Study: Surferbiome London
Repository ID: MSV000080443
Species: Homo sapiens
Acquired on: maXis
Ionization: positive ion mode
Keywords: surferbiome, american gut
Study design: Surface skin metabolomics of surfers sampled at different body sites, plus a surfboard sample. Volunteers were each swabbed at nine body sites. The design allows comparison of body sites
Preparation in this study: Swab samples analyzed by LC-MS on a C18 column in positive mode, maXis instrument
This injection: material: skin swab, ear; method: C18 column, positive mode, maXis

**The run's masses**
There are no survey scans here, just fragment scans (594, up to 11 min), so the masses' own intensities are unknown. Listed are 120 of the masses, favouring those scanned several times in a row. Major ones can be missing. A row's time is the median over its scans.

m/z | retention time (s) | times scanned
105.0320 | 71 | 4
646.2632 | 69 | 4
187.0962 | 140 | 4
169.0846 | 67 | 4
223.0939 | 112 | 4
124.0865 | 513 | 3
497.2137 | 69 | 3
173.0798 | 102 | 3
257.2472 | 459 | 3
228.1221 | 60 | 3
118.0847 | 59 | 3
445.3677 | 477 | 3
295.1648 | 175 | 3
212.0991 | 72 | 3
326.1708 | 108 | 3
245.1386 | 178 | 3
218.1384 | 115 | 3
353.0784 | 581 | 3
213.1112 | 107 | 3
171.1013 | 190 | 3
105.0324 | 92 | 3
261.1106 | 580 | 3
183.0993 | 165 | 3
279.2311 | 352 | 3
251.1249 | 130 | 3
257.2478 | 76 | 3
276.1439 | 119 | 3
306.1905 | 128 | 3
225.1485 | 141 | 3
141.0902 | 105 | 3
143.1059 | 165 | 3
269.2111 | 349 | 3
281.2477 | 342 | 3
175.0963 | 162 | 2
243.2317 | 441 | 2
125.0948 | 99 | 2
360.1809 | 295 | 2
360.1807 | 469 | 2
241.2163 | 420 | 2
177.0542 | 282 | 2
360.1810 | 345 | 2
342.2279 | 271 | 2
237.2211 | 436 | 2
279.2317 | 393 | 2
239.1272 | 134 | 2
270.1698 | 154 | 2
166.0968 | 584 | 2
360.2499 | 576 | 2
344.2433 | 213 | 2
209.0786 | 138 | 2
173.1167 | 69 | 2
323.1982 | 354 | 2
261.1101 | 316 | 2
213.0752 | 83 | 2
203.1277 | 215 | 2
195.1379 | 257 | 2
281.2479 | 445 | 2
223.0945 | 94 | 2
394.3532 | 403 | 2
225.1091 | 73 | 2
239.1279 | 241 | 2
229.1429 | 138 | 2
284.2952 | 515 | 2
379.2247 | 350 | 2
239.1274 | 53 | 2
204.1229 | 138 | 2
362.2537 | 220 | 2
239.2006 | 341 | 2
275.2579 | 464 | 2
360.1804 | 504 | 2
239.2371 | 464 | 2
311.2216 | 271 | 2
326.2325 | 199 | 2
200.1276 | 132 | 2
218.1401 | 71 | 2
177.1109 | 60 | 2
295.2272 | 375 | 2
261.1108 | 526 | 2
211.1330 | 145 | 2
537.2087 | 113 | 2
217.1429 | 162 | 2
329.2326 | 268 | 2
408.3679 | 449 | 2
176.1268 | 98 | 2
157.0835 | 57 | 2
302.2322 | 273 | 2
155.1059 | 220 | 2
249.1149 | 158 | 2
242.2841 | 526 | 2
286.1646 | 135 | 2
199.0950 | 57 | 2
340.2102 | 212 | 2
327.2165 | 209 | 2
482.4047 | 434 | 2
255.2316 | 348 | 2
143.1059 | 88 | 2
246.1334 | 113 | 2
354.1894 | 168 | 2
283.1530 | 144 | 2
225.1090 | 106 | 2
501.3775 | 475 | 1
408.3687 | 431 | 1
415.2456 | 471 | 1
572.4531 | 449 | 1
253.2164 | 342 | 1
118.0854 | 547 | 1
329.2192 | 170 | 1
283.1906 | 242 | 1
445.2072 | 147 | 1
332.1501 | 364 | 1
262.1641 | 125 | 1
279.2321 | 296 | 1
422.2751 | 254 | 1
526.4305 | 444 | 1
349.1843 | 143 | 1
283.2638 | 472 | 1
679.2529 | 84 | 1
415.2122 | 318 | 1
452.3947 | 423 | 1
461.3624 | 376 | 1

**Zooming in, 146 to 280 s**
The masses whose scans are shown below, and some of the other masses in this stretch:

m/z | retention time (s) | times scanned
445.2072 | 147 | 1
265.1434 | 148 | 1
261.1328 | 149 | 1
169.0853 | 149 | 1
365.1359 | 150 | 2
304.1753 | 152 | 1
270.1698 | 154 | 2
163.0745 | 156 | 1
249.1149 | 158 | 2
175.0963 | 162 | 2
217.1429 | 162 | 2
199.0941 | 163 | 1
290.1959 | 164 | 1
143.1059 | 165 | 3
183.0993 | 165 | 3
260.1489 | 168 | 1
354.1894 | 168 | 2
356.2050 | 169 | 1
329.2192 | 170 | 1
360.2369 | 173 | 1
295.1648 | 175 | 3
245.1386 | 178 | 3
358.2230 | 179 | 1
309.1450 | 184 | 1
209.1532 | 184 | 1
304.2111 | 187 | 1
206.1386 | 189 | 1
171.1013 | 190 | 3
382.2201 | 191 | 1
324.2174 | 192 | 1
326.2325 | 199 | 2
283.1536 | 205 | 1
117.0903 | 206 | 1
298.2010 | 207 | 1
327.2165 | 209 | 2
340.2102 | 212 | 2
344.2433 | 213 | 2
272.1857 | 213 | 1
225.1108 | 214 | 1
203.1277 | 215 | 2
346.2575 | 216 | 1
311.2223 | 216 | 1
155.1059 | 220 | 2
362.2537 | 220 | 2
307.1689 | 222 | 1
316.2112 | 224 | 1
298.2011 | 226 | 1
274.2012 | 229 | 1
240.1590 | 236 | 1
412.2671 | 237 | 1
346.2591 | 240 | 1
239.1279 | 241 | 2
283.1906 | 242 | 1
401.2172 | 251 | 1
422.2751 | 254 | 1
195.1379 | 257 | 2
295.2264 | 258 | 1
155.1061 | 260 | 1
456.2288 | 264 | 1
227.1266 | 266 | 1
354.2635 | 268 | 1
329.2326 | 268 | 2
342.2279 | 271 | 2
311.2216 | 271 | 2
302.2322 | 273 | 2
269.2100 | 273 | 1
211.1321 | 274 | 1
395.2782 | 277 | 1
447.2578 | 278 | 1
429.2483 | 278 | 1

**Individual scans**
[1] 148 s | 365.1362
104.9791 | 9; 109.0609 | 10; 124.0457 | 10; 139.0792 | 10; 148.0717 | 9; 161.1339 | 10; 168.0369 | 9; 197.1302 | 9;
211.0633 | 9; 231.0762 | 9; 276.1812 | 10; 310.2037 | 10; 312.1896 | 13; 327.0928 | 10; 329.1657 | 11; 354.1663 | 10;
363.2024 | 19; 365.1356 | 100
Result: Ion formula probably C20H22NaO5+. Another ion of the same compound would help confirm this.

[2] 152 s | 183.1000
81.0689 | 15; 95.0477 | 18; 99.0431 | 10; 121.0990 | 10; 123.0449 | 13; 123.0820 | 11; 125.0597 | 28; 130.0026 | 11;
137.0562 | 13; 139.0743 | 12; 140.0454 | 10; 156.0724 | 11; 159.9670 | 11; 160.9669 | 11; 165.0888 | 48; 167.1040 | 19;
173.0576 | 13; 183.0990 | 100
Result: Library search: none. No formula scored well. Losses from the precursor: H2O to 165.0888, C2H6O to 137.0562. Fragments with one fitting formula: 125.0597 C7H9O2+, 81.0689 C6H9+.

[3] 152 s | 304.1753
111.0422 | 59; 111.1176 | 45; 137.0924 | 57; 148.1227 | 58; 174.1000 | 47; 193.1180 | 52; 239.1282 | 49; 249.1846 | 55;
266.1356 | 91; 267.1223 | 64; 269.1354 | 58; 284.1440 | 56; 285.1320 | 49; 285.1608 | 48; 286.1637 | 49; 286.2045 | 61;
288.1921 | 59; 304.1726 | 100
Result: Ion formula probably C14H26NO6+. This spectrum alone may not be enough to confirm it. Much of the strong signal is not assigned to this ion.

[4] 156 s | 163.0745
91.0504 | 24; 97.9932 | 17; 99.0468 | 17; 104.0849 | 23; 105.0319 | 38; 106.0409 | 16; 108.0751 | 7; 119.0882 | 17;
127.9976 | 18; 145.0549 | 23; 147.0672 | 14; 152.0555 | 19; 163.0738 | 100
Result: The ion is C10H11O2+. A better scan would help confirm this. Much of the strong signal is not assigned to this ion.

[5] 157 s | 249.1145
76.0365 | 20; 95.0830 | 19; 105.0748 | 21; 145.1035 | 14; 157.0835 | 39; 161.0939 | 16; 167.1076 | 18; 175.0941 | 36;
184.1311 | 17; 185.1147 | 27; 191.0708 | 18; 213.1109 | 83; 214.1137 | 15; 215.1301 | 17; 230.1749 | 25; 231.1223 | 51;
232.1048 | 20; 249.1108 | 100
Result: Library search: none. No formula scored well.

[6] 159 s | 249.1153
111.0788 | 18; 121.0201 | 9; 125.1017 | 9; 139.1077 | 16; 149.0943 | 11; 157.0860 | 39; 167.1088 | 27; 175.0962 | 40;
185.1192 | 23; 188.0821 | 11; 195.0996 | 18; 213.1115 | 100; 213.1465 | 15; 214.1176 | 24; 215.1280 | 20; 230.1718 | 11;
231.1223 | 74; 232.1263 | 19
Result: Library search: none. No formula scored well. Fragments with one fitting formula: 157.0860 C8H13O3+.

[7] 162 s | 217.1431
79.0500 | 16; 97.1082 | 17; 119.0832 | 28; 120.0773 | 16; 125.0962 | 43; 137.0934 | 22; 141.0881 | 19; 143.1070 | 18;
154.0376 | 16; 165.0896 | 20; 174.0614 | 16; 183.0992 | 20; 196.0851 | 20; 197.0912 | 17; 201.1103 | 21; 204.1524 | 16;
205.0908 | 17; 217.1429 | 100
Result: Ion formula probably C11H21O4+. Much of the strong signal is not assigned to this ion.

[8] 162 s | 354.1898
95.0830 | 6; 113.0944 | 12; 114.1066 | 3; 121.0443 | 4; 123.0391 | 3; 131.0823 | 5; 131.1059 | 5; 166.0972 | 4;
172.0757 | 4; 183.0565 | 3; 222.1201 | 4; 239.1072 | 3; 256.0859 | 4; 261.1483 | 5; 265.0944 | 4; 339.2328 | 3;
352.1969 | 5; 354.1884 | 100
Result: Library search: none. No formula scored well.

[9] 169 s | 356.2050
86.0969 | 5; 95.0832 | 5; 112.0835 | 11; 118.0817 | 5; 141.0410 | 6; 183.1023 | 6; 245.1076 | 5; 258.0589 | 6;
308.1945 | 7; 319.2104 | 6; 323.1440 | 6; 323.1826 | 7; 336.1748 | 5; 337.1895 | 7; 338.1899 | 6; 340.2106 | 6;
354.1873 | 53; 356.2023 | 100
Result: The ion is C16H31NNaO6+. Another ion of the same compound would help confirm this.

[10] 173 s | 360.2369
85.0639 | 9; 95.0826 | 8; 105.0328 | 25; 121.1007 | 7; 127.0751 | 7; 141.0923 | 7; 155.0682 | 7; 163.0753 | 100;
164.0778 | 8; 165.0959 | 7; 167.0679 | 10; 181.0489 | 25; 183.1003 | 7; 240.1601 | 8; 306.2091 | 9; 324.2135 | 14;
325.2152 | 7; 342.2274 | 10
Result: Ion formula probably C18H34NO6+. This spectrum alone may not be enough to confirm it. Estimated probability 0.63.
Possible structures for C18H33NO6 [M+H]+ (probability):
- COC(=O)CCC(=O)OCCOCCN1C(C)(C)CC(O)CC1(C)C (in silico): 0.07
- COC(=O)CCC(=O)OC1CC(C)(C)N(OCC(C)(C)O)C(C)(C)C1: 0.04
- other: 0.89
Annotated peaks:
- 85.0639: C5H9O+
- 105.0328: C7H5O+
- 121.1007: C9H13+
- 127.0751: C7H11O2+
- 163.0753: C10H11O2+
- 181.0489: C9H9O4+
- 183.1003: C10H15O3+ (loss of C8H19NO3)
- 342.2274: C18H32NO5+ (loss of H2O)

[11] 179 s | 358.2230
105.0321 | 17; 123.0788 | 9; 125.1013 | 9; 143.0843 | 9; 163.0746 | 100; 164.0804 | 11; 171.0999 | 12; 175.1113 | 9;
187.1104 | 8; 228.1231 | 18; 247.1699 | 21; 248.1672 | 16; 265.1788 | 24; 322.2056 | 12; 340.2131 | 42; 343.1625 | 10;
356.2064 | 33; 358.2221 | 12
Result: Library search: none. No formula scored well. Fragments with one fitting formula: 143.0843 C11H11+.

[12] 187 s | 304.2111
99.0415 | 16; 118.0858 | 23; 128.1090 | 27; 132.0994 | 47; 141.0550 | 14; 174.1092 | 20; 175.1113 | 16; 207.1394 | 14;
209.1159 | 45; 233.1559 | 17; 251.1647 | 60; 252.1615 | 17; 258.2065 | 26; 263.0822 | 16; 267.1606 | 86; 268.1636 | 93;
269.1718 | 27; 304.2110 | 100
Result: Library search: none. No formula scored well. Losses from the precursor: H2O + NH3 to 269.1718. Fragments with one fitting formula: 118.0858 C5H12NO2+.

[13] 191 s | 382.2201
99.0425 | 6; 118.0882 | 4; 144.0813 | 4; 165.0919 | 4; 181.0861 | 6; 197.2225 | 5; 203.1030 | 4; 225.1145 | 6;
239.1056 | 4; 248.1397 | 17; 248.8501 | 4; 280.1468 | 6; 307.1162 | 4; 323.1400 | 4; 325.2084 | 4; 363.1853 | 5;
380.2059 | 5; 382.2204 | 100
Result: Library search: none. No formula scored well.

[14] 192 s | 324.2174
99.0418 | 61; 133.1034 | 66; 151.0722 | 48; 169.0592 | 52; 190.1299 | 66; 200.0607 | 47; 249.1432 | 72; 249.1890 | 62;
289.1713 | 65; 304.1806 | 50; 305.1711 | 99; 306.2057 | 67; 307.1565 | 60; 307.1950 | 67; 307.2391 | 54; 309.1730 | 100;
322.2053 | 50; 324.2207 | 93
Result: Ion formula probably C18H30NO4+. Much of the strong signal is not assigned to this ion.

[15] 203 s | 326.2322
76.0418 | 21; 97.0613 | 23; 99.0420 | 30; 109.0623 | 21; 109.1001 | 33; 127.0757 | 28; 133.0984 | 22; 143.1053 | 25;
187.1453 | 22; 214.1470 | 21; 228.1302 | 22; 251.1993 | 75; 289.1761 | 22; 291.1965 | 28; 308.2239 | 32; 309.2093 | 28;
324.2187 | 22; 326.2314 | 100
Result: The ion is C18H32NO4+.

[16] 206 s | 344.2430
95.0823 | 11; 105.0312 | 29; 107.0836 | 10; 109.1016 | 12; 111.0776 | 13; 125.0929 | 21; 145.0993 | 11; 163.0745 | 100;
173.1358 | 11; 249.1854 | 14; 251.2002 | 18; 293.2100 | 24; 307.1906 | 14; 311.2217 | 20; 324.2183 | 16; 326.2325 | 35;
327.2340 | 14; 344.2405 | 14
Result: Ion formula probably C18H34NO5+.

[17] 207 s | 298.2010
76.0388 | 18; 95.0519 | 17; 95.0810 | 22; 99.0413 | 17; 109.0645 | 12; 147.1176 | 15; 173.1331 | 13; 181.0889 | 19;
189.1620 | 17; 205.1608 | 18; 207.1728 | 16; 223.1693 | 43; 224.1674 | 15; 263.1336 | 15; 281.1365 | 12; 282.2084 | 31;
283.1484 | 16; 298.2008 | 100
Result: The ion is C16H28NO4+.

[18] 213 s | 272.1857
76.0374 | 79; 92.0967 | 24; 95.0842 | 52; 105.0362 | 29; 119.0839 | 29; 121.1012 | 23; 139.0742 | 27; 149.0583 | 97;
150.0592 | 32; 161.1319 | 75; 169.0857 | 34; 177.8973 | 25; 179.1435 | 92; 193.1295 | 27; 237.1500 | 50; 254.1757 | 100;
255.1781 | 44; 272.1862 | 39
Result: C14H26NO4+; most likely C14H25NO4 as [M+H]+. No structure assigned.

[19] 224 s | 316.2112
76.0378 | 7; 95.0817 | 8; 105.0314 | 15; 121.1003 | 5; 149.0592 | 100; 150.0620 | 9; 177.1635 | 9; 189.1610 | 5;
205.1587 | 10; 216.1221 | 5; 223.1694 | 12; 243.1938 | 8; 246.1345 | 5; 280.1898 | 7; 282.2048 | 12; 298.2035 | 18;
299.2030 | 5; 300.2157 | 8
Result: Ion formula probably C16H30NO5+. Estimated probability 0.84.
Annotated peaks:
- 121.1003: C9H13+ (loss of C7H17NO5)
- 149.0592: C9H9O2+
- 177.1635: C13H21+ (loss of C3H9NO5)
- 205.1587: C14H21O+
- 216.1221: C10H18NO4+ (loss of C6H12O)
- 223.1694: C14H23O2+ (loss of C2H7NO3)
- 243.1938: C14H27O3+ (loss of C2H3NO2)
- 280.1898: C16H26NO3+ (loss of 2 H2O)

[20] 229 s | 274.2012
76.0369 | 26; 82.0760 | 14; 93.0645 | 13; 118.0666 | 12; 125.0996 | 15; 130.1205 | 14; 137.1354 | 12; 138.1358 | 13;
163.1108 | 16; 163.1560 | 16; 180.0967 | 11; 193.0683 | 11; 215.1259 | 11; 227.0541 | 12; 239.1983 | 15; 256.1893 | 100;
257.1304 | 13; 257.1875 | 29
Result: Ion formula probably C14H28NO4+. Much of the strong signal is not assigned to this ion.

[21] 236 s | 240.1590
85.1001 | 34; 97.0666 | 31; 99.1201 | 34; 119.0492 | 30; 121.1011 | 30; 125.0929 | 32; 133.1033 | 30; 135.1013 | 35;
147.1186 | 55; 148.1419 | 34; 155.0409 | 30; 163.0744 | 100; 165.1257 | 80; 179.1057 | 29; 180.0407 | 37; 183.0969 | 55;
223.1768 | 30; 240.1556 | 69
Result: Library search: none. No formula scored well. Losses from the precursor: C2H5NO2 to 165.1257. Fragments with one fitting formula: 135.1013 C6H15O3+, 121.1011 C9H13+, 85.1001 C6H13+.

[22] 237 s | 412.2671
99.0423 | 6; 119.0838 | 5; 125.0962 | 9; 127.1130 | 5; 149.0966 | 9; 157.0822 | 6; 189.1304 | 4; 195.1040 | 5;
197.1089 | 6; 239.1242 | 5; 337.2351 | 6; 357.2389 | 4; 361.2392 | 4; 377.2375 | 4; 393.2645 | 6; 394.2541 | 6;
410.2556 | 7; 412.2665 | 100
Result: The ion is C20H39NNaO6+. Another ion of the same compound would help confirm this.

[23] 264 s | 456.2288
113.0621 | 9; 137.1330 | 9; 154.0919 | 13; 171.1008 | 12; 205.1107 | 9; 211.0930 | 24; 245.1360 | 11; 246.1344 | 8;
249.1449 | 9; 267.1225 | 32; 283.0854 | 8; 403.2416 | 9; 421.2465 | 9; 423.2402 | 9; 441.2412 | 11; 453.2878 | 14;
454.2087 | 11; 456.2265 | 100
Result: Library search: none. No formula scored well.

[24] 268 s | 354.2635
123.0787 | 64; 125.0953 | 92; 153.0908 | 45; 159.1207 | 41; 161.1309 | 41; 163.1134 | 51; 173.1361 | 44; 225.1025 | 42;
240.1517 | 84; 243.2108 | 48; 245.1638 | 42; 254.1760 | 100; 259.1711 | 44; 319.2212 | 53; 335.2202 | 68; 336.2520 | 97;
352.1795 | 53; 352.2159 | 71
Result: The ion is C20H36NO4+. Much of the strong signal is not assigned to this ion.

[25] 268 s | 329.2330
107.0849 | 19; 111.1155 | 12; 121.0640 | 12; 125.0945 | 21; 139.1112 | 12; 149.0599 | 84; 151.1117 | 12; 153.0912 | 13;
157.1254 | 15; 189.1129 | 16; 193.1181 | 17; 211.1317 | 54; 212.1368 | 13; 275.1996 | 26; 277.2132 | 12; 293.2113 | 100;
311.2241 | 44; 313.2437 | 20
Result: The ion is C18H33O5+. Estimated probability 0.98.
Annotated peaks:
- 107.0849: C8H11+
- 111.1155: C8H15+
- 121.0640: C8H9O+
- 139.1112: C9H15O+ (loss of C9H18O4)
- 149.0599: C9H9O2+
- 151.1117: C10H15O+ (loss of C8H18O4)
- 153.0912: C9H13O2+ (loss of C9H20O3)
- 211.1317: C12H19O3+ (loss of C6H14O2)
- 275.1996: C18H27O2+ (loss of 3 H2O)
- 293.2113: C18H29O3+ (loss of 2 H2O)

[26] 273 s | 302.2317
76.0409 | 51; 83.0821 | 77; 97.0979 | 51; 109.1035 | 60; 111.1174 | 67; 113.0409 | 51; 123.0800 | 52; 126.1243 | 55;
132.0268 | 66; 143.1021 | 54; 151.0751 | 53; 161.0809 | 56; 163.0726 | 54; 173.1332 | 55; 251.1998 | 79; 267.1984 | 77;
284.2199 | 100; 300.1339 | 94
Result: The ion is C16H32NO4+. A better scan would help confirm this. Much of the strong signal is not assigned to this ion.

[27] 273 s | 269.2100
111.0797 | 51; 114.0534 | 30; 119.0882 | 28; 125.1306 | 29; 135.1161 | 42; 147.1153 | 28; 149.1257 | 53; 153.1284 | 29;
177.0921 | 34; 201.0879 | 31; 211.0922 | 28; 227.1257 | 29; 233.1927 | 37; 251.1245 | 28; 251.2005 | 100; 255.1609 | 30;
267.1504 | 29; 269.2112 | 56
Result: Ion formula probably C16H29O3+. A better scan would help confirm this. Much of the strong signal is not assigned to this ion.

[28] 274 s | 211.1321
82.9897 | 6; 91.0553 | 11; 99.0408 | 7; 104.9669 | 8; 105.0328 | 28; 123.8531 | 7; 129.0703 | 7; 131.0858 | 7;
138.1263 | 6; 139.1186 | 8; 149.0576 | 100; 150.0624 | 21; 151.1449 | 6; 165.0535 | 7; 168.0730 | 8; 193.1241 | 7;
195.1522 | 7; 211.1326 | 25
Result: The ion is C12H19O3+. A better scan would help confirm this. Much of the strong signal is not assigned to this ion.

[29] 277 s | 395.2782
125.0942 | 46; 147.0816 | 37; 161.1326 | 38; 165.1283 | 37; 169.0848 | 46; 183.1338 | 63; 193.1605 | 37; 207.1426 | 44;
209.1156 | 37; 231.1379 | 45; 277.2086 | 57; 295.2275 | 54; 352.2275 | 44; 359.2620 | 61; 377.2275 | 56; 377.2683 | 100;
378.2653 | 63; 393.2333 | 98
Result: Ion formula probably C23H39O5+. A better scan would help confirm this. Much of the strong signal is not assigned to this ion.

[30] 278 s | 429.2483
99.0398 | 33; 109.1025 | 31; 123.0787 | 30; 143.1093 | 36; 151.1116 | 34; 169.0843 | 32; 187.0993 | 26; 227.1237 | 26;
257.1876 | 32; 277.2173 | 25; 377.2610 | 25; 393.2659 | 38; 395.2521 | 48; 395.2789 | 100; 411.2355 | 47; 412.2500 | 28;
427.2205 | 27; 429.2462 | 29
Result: Ion formula probably C22H37O8+. Much of the strong signal is not assigned to this ion.

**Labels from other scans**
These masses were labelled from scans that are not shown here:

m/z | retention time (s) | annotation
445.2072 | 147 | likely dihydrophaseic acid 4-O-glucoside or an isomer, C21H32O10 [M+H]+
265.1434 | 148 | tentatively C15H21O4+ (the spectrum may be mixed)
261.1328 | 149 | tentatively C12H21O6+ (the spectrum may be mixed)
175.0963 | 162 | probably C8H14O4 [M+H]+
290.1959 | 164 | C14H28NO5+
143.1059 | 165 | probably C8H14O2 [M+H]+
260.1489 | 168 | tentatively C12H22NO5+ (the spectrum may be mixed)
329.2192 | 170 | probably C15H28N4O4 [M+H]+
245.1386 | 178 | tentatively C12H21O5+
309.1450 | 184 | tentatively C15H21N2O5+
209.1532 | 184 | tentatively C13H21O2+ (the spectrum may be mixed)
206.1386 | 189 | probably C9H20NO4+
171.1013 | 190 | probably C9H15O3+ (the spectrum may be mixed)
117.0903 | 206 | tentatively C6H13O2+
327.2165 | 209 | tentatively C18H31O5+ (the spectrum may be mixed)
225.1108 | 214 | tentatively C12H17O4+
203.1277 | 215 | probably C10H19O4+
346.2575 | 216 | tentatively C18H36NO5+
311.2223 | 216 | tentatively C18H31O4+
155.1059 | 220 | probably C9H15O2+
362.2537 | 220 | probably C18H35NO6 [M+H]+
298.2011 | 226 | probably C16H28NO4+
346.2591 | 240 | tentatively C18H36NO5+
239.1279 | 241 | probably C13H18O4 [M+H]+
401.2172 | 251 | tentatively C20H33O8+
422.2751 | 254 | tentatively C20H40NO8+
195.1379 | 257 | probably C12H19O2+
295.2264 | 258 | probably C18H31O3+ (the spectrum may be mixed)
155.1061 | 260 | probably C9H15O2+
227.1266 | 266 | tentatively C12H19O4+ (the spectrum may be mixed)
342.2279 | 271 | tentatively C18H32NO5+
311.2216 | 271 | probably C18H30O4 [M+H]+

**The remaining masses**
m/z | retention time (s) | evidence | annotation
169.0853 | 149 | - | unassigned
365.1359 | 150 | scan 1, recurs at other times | tentatively C20H22NaO5+ (perhaps background, or a peak's tail)
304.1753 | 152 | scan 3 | tentatively C14H26NO6+ (the spectrum may be mixed)
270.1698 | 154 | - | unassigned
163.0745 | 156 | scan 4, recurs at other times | probably C10H11O2+ (the spectrum may be mixed) (perhaps background, or a peak's tail)
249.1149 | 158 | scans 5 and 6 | unassigned
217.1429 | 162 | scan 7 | tentatively C11H21O4+ (the spectrum may be mixed)
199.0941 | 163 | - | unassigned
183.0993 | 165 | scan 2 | unassigned
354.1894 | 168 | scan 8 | unassigned
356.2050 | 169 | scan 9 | probably C16H31NNaO6+
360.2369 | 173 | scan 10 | tentatively C18H34NO6+
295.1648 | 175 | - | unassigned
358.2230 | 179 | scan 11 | unassigned
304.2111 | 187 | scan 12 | unassigned
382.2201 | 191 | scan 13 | unassigned
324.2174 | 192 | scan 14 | tentatively C18H30NO4+ (the spectrum may be mixed)
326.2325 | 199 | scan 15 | probably C18H32NO4+
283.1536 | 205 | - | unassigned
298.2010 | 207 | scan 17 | probably C16H28NO4+
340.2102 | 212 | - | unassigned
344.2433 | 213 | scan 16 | tentatively C18H34NO5+
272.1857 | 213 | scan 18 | probably C14H25NO4 [M+H]+
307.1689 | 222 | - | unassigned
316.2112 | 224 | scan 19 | tentatively C16H30NO5+
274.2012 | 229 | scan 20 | tentatively C14H28NO4+ (the spectrum may be mixed)
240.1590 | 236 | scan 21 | unassigned
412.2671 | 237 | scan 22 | probably C20H39NNaO6+
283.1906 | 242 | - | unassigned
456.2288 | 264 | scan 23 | unassigned
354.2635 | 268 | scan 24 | probably C20H36NO4+ (the spectrum may be mixed)
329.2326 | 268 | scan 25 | C18H33O5+
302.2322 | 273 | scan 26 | probably C16H32NO4+ (the spectrum may be mixed)
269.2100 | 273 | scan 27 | tentatively C16H29O3+ (the spectrum may be mixed)
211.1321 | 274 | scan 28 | probably C12H19O3+ (the spectrum may be mixed)
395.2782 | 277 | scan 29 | tentatively C23H39O5+ (the spectrum may be mixed)
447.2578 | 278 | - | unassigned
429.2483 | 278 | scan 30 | tentatively C22H37O8+ (the spectrum may be mixed)